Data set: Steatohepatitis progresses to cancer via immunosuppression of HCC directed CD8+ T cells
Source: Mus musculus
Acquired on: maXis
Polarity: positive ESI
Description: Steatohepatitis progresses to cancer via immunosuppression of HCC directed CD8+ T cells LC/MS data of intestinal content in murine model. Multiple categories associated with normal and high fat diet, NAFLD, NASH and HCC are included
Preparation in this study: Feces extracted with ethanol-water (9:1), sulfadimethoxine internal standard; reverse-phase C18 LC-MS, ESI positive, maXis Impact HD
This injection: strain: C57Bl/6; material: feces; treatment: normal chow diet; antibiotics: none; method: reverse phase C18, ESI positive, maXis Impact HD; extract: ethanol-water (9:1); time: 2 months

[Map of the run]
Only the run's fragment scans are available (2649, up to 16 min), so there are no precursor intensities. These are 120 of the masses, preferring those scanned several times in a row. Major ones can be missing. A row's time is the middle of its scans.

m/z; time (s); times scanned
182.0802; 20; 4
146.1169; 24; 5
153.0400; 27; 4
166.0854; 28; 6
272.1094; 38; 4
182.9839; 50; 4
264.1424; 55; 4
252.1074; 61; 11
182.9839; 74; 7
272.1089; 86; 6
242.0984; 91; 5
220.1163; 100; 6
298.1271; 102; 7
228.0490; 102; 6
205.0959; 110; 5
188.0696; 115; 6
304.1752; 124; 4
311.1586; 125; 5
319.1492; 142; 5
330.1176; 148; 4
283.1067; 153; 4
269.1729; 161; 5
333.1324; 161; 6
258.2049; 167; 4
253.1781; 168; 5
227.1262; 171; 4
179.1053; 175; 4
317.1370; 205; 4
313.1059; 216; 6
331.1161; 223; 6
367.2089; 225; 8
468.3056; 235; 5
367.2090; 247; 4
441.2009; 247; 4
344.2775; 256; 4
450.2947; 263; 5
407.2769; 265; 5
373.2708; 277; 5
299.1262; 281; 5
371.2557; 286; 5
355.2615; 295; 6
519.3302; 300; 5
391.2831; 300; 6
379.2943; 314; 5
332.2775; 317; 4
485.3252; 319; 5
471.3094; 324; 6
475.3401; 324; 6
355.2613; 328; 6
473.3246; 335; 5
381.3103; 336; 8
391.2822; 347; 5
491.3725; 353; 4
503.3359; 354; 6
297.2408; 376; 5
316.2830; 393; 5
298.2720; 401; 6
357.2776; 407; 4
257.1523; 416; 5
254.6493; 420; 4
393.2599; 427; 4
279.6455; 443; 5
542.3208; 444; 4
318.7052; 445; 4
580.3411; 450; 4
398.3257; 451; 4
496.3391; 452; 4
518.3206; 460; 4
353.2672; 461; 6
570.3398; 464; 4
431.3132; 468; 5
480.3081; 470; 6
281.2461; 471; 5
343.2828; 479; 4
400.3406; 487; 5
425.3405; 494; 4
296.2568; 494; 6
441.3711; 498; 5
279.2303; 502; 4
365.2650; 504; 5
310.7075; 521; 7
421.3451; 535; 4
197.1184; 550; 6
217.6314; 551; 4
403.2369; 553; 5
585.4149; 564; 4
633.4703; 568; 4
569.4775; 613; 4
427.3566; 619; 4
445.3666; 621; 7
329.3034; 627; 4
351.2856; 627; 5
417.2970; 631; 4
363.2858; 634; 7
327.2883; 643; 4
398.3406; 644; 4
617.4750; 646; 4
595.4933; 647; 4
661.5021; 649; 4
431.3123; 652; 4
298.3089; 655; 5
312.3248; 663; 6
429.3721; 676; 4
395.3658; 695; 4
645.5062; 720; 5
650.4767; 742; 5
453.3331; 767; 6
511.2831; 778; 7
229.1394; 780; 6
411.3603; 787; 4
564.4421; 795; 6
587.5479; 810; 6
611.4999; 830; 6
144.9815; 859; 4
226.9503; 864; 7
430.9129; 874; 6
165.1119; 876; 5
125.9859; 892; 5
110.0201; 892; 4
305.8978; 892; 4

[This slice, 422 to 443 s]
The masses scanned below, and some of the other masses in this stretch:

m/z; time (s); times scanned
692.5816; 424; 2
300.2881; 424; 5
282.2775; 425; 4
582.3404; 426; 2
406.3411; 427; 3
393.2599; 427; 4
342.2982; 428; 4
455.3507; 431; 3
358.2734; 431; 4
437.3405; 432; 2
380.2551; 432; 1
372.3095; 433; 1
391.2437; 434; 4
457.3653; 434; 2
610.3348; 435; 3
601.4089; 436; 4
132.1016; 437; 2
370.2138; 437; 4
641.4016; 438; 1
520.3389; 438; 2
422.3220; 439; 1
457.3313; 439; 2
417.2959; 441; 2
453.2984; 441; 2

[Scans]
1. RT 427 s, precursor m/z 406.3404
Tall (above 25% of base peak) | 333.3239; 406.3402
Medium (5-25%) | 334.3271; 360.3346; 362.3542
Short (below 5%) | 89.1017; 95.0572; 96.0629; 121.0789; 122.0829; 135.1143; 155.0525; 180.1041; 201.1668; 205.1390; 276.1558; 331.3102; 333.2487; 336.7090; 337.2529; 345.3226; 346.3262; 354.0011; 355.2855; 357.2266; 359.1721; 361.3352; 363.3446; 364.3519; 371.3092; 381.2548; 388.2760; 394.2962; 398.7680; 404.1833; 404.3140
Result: Likely formula C24H43N3O2 ([M+H]+, ion C24H44N3O2+).
Assigned peaks: 333.3239 C22H41N2+; 345.3226 C23H41N2+; 360.3346 C23H42N3+; 362.3542 C23H44N3+; 406.3402 C24H44N3O2+ precursor

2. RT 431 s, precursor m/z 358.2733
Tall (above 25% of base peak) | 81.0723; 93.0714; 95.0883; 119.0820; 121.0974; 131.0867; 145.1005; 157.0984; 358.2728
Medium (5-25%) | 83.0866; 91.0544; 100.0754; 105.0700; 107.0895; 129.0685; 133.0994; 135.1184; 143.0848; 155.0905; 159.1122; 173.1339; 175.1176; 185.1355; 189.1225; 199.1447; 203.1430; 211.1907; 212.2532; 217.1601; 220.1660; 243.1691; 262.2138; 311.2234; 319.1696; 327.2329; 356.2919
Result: Best ion formula, uncertain: C23H36NO2+.

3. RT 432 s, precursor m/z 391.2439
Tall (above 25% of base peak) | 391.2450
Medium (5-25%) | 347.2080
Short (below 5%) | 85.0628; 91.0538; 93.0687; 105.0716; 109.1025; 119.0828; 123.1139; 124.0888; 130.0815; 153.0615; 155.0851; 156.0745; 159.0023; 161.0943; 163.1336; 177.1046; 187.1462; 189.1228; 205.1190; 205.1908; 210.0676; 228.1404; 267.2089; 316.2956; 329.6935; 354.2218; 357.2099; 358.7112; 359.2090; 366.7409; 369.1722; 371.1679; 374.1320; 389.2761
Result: Best ion formula, uncertain: C21H36NaO5+. This ion alone may not settle the call.

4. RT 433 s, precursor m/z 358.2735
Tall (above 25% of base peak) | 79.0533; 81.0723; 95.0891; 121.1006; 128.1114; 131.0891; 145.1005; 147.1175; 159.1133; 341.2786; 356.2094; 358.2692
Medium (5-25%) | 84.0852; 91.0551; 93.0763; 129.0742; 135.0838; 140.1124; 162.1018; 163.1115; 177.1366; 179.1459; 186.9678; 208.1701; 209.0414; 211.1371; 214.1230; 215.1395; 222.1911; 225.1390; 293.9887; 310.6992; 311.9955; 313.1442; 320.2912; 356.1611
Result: Best ion formula, uncertain: C23H36NO2+.

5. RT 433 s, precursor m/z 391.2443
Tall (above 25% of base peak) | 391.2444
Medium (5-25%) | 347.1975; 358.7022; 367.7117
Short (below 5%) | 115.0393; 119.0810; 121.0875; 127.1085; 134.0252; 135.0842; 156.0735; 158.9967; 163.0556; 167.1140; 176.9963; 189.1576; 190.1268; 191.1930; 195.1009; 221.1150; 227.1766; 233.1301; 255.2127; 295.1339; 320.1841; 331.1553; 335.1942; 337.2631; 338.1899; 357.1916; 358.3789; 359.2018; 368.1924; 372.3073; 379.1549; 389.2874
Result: Best ion formula, uncertain: C21H36NaO5+. This ion alone may not settle the call.

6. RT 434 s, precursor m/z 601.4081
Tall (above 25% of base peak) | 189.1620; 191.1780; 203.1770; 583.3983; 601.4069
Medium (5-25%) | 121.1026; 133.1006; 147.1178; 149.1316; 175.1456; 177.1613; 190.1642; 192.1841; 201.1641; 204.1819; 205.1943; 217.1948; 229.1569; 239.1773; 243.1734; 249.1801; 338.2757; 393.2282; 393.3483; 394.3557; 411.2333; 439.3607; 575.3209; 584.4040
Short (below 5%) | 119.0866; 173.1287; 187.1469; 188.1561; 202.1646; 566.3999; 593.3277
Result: The ion is C36H57O7+.
Assigned peaks: 133.1006 C10H13+; 149.1316 C11H17+; 175.1456 C13H19+; 177.1613 C13H21+; 187.1469 C14H19+; 189.1620 C14H21+; 191.1780 C14H23+; 201.1641 C15H21+; 203.1770 C15H23+; 205.1943 C15H25+; 217.1948 C16H25+; 229.1569 C16H21O+; 239.1773 C18H23+; 243.1734 C17H23O+; 393.2282 C22H33O6+; 393.3483 C29H45+; 411.2333 C22H35O7+; 583.3983 C36H55O6+; 601.4069 C36H57O7+ precursor

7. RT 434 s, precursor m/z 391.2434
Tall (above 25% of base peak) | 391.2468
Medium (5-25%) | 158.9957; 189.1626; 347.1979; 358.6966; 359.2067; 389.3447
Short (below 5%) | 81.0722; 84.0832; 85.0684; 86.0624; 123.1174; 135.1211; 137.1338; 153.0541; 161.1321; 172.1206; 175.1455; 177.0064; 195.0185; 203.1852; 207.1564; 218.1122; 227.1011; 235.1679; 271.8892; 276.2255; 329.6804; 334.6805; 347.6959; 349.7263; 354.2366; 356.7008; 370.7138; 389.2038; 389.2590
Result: Best ion formula, uncertain: C21H36NaO5+. This ion alone may not settle the call.

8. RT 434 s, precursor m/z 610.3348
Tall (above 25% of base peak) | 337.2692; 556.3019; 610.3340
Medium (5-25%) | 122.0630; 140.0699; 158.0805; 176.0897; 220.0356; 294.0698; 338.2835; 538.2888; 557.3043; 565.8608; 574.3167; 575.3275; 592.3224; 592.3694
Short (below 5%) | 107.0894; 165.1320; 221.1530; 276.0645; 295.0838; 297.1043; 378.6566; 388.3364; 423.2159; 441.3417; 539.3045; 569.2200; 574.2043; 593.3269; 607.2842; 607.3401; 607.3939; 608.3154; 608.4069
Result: Mass differences fit H2O to 592.3224, 2 H2O to 574.3167, 3 H2O to 556.3019. Tentative formulas, best first: C28H53NO11P+ 0.58; C35H48NO8+ 0.42. Top candidate: [M+H]+ of C28H52NO11P. If C28H53NO11P+: fragments: 592.3224 C28H51NO10P+, 556.3019 C28H47NO8P+, 538.2888 C28H45NO7P+, 423.2159 C19H36O8P+, 388.3364 C22H46NO4+, 338.2835 C17H41NO3P+, 337.2692 C21H37O3+, 221.1530 C14H21O2+, 220.0356 C7H11NO5P+, 176.0897 C7H14NO4+, 158.0805 C7H12NO3+, 140.0699 C7H10NO2+.

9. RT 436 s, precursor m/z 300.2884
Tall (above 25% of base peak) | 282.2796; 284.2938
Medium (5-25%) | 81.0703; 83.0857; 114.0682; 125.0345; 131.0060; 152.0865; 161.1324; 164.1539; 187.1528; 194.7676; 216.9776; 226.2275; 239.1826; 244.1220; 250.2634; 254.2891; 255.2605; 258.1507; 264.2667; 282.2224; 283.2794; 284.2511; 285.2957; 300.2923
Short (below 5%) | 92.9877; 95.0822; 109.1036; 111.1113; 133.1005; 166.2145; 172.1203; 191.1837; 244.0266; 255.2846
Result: Likely formula C18H37NO2 ([M+H]+, ion C18H38NO2+).

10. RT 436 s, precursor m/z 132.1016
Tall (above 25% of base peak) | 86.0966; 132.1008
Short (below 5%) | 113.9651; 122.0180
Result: Tentatively Leucine, CC(C)CC(N)C(=O)O or a related isomer (C6H13NO2, [M+H]+).
Assigned peaks: 86.0966 C5H12N+; 132.1008 C6H14NO2+ precursor

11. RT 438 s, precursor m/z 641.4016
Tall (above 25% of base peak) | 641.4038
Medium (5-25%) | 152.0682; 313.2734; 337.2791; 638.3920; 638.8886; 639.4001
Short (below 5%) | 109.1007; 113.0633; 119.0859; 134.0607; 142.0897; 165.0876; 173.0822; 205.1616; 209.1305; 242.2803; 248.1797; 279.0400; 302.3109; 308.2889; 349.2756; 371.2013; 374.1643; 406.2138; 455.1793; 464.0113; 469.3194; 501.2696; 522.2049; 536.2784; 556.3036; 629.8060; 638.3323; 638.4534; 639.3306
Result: Small ions: 119.0859 C9H11+, 109.1007 C8H13+.

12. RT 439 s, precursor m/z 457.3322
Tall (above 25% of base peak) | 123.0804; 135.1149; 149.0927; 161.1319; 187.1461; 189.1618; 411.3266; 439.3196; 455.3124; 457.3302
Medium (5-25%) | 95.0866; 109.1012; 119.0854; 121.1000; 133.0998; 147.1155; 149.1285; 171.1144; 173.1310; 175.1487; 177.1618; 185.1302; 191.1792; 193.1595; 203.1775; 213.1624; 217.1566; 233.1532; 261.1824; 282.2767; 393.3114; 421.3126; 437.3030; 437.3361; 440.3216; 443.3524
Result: Best ion formula, uncertain: C29H45O4+.
Assigned peaks: 95.0866 C7H11+; 109.1012 C8H13+; 119.0854 C9H11+; 121.1000 C9H13+; 123.0804 C8H11O+; 133.0998 C10H13+; 135.1149 C10H15+; 147.1155 C11H15+; 161.1319 C12H17+; 171.1144 C13H15+; 173.1310 C13H17+; 175.1487 C13H19+; 177.1618 C13H21+; 185.1302 C14H17+; 187.1461 C14H19+; 189.1618 C14H21+; 191.1792 C14H23+; 193.1595 C13H21O+; 203.1775 C15H23+; 213.1624 C16H21+; 217.1566 C15H21O+; 233.1532 C15H21O2+; 261.1824 C17H25O2+; 393.3114 C28H41O+; 411.3266 C28H43O2+; 439.3196 C29H43O3+; 457.3302 C29H45O4+ precursor

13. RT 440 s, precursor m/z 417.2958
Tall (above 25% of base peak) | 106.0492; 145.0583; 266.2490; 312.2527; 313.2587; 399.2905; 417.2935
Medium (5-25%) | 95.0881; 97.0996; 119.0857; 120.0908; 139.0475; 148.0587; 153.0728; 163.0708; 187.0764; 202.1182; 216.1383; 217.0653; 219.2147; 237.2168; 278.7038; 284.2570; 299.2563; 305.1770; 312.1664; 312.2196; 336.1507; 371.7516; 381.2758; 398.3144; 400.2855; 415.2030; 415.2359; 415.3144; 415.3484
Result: Likely formula C21H40N2O6 ([M+H]+, ion C21H41N2O6+). Likely class: Carboxylic acids and derivatives.
Assigned peaks: 97.0996 C7H13+; 106.0492 C3H8NO3+; 119.0857 C9H11+; 148.0587 C5H10NO4+; 163.0708 C5H11N2O4+; 216.1383 C14H18NO+; 266.2490 C17H32NO+; 284.2570 C17H34NO2+; 299.2563 C18H35O3+; 312.2527 C18H34NO3+; 381.2758 C21H37N2O4+; 417.2935 C21H41N2O6+ precursor
Ranked candidates for C21H40N2O6 [M+H]+: 20% CCCCCCCCCCCCCC(O)CC(=O)NCC(=O)NC(CO)C(=O)O (in silico); 4% CC(C)CCCCCCCCCCC(O)CC(=O)NCC(=O)NC(CO)C(=O)O (in silico); 76% none of these

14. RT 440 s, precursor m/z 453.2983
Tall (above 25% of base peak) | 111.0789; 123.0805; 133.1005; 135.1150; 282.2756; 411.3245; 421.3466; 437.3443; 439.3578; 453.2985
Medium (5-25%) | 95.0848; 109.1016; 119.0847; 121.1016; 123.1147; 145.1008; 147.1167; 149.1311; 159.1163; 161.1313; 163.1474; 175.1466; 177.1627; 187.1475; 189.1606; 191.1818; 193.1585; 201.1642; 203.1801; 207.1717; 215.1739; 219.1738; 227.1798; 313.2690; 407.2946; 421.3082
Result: Best ion formula, uncertain: C29H41O4+.
Assigned peaks: 95.0848 C7H11+; 109.1016 C8H13+; 111.0789 C7H11O+; 119.0847 C9H11+; 121.1016 C9H13+; 123.0805 C8H11O+; 123.1147 C9H15+; 133.1005 C10H13+; 135.1150 C10H15+; 145.1008 C11H13+; 147.1167 C11H15+; 149.1311 C11H17+; 159.1163 C12H15+; 161.1313 C12H17+; 163.1474 C12H19+; 175.1466 C13H19+; 177.1627 C13H21+; 187.1475 C14H19+; 193.1585 C13H21O+; 201.1642 C15H21+; 203.1801 C15H23+; 207.1717 C14H23O+; 219.1738 C15H23O+; 227.1798 C17H23+; 407.2946 C28H39O2+; 453.2985 C29H41O4+ precursor

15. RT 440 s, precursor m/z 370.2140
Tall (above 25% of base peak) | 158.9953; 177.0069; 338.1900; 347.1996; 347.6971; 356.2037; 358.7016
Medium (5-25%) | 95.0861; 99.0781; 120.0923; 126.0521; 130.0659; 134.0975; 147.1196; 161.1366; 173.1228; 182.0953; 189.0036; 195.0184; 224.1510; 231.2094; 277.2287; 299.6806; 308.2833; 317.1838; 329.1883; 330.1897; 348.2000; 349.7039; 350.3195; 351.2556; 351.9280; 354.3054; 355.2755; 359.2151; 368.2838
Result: Mass differences fit CH4O to 338.1900. Small ions: 95.0861 C7H11+.

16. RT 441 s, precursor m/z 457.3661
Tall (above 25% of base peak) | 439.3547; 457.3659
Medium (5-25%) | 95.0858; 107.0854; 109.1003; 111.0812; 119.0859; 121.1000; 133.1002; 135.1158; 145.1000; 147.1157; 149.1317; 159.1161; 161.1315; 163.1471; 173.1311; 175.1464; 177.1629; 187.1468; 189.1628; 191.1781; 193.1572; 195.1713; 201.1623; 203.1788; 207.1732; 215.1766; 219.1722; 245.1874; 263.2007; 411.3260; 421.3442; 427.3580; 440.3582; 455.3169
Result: Likely formula C30H48O3 ([M+H]+, ion C30H49O3+).
Assigned peaks: 95.0858 C7H11+; 107.0854 C8H11+; 109.1003 C8H13+; 111.0812 C7H11O+; 119.0859 C9H11+; 121.1000 C9H13+; 133.1002 C10H13+; 135.1158 C10H15+; 145.1000 C11H13+; 147.1157 C11H15+; 149.1317 C11H17+; 159.1161 C12H15+; 161.1315 C12H17+; 163.1471 C12H19+; 173.1311 C13H17+; 175.1464 C13H19+; 177.1629 C13H21+; 187.1468 C14H19+; 189.1628 C14H21+; 191.1781 C14H23+; 193.1572 C13H21O+; 201.1623 C15H21+; 203.1788 C15H23+; 207.1732 C14H23O+; 215.1766 C16H23+; 219.1722 C15H23O+; 245.1874 C17H25O+; 263.2007 C17H27O2+; 411.3260 C28H43O2+; 421.3442 C30H45O+; 427.3580 C29H47O2+; 439.3547 C30H47O2+; 457.3659 C30H49O3+ precursor

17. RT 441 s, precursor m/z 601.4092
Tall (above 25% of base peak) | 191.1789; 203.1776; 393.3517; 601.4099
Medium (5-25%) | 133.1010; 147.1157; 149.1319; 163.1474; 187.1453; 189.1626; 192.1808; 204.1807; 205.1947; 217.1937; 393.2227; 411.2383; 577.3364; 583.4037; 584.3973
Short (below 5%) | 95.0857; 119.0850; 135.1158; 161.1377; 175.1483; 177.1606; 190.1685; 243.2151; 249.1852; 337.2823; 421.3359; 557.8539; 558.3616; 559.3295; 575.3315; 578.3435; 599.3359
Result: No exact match. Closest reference: Ursolic acid, CC1CCC2(C(=O)O)CCC3(C)C(=CCC4C5(C)CCC(O)C(C)(C)C5CCC43C)C2C1C ([M+H-H2O]+ 439.3571), shifted by +162.0528 (+C6H10O5). Ion formula C36H57O7+. Treat the relationship as a lead only.
Assigned peaks: 95.0857 C7H11+; 119.0850 C9H11+; 133.1010 C10H13+; 135.1158 C10H15+; 147.1157 C11H15+; 149.1319 C11H17+; 163.1474 C12H19+; 175.1483 C13H19+; 189.1626 C14H21+; 191.1789 C14H23+; 203.1776 C15H23+; 205.1947 C15H25+; 217.1937 C16H25+; 249.1852 C16H25O2+; 393.2227 C22H33O6+; 393.3517 C29H45+; 411.2383 C22H35O7+; 601.4099 C36H57O7+ precursor

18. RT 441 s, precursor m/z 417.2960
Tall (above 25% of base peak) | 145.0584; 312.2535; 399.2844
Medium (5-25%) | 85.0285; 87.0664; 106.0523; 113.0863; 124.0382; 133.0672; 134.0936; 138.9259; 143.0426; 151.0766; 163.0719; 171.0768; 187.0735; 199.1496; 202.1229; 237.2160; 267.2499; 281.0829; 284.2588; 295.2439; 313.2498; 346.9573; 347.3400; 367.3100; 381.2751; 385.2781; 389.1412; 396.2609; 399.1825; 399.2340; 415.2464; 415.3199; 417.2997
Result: Likely formula C21H40N2O6 ([M+H]+, ion C21H41N2O6+). This scan alone may not settle the call.
Assigned peaks: 85.0285 C4H5O2+; 124.0382 C6H6NO2+; 163.0719 C5H11N2O4+; 171.0768 C7H11N2O3+; 187.0735 C12H11O2+; 202.1229 C13H16NO+; 284.2588 C17H34NO2+; 312.2535 C18H34NO3+; 313.2498 C17H33N2O3+; 381.2751 C21H37N2O4+; 399.2844 C21H39N2O5+
Ranked candidates for C21H40N2O6 [M+H]+: 18% CCCCCCCCCCCCCC(O)CC(=O)NCC(=O)NC(CO)C(=O)O (in silico); 3% CC(C)CCCCCCCCCCC(O)CC(=O)NCC(=O)NC(CO)C(=O)O (in silico); 79% none of these

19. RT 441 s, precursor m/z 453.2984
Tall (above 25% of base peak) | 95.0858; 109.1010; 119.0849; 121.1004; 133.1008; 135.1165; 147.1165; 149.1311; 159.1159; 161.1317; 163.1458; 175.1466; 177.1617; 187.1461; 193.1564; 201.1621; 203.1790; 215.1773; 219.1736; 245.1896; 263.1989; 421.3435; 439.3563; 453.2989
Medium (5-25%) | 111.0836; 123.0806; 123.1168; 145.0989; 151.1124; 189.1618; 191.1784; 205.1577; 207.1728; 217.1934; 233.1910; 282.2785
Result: Best ion formula, uncertain: C29H41O4+.
Assigned peaks: 95.0858 C7H11+; 109.1010 C8H13+; 119.0849 C9H11+; 121.1004 C9H13+; 123.0806 C8H11O+; 123.1168 C9H15+; 133.1008 C10H13+; 135.1165 C10H15+; 145.0989 C11H13+; 147.1165 C11H15+; 149.1311 C11H17+; 151.1124 C10H15O+; 159.1159 C12H15+; 161.1317 C12H17+; 163.1458 C12H19+; 175.1466 C13H19+; 177.1617 C13H21+; 187.1461 C14H19+; 189.1618 C14H21+; 191.1784 C14H23+; 193.1564 C13H21O+; 201.1621 C15H21+; 203.1790 C15H23+; 205.1577 C14H21O+; 207.1728 C14H23O+; 215.1773 C16H23+; 217.1934 C16H25+; 219.1736 C15H23O+; 233.1910 C16H25O+; 245.1896 C17H25O+; 263.1989 C17H27O2+; 453.2989 C29H41O4+ precursor

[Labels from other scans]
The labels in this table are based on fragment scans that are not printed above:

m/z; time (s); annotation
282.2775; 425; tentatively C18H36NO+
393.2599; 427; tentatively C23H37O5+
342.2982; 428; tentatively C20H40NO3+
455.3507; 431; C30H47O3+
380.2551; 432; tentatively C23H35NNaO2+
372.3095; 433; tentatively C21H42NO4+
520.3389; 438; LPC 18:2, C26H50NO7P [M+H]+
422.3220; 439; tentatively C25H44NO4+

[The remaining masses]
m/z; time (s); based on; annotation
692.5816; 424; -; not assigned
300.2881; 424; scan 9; probably C18H37NO2 [M+H]+
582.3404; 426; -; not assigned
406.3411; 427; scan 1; probably C24H43N3O2 [M+H]+
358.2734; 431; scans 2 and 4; tentatively C23H36NO2+
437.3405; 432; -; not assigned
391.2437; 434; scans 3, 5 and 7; tentatively C21H36NaO5+
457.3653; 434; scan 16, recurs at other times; probably C30H48O3 [M+H]+ (perhaps background, or a peak's tail)
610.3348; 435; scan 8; not assigned
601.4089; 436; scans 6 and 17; C36H57O7+
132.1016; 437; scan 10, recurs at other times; tentatively Leucine or an isomer, C6H13NO2 [M+H]+ (perhaps background, or a peak's tail)
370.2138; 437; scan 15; not assigned
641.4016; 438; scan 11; not assigned
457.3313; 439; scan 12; tentatively C29H45O4+
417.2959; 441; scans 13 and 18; probably C21H40N2O6 [M+H]+
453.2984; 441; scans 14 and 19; tentatively C29H41O4+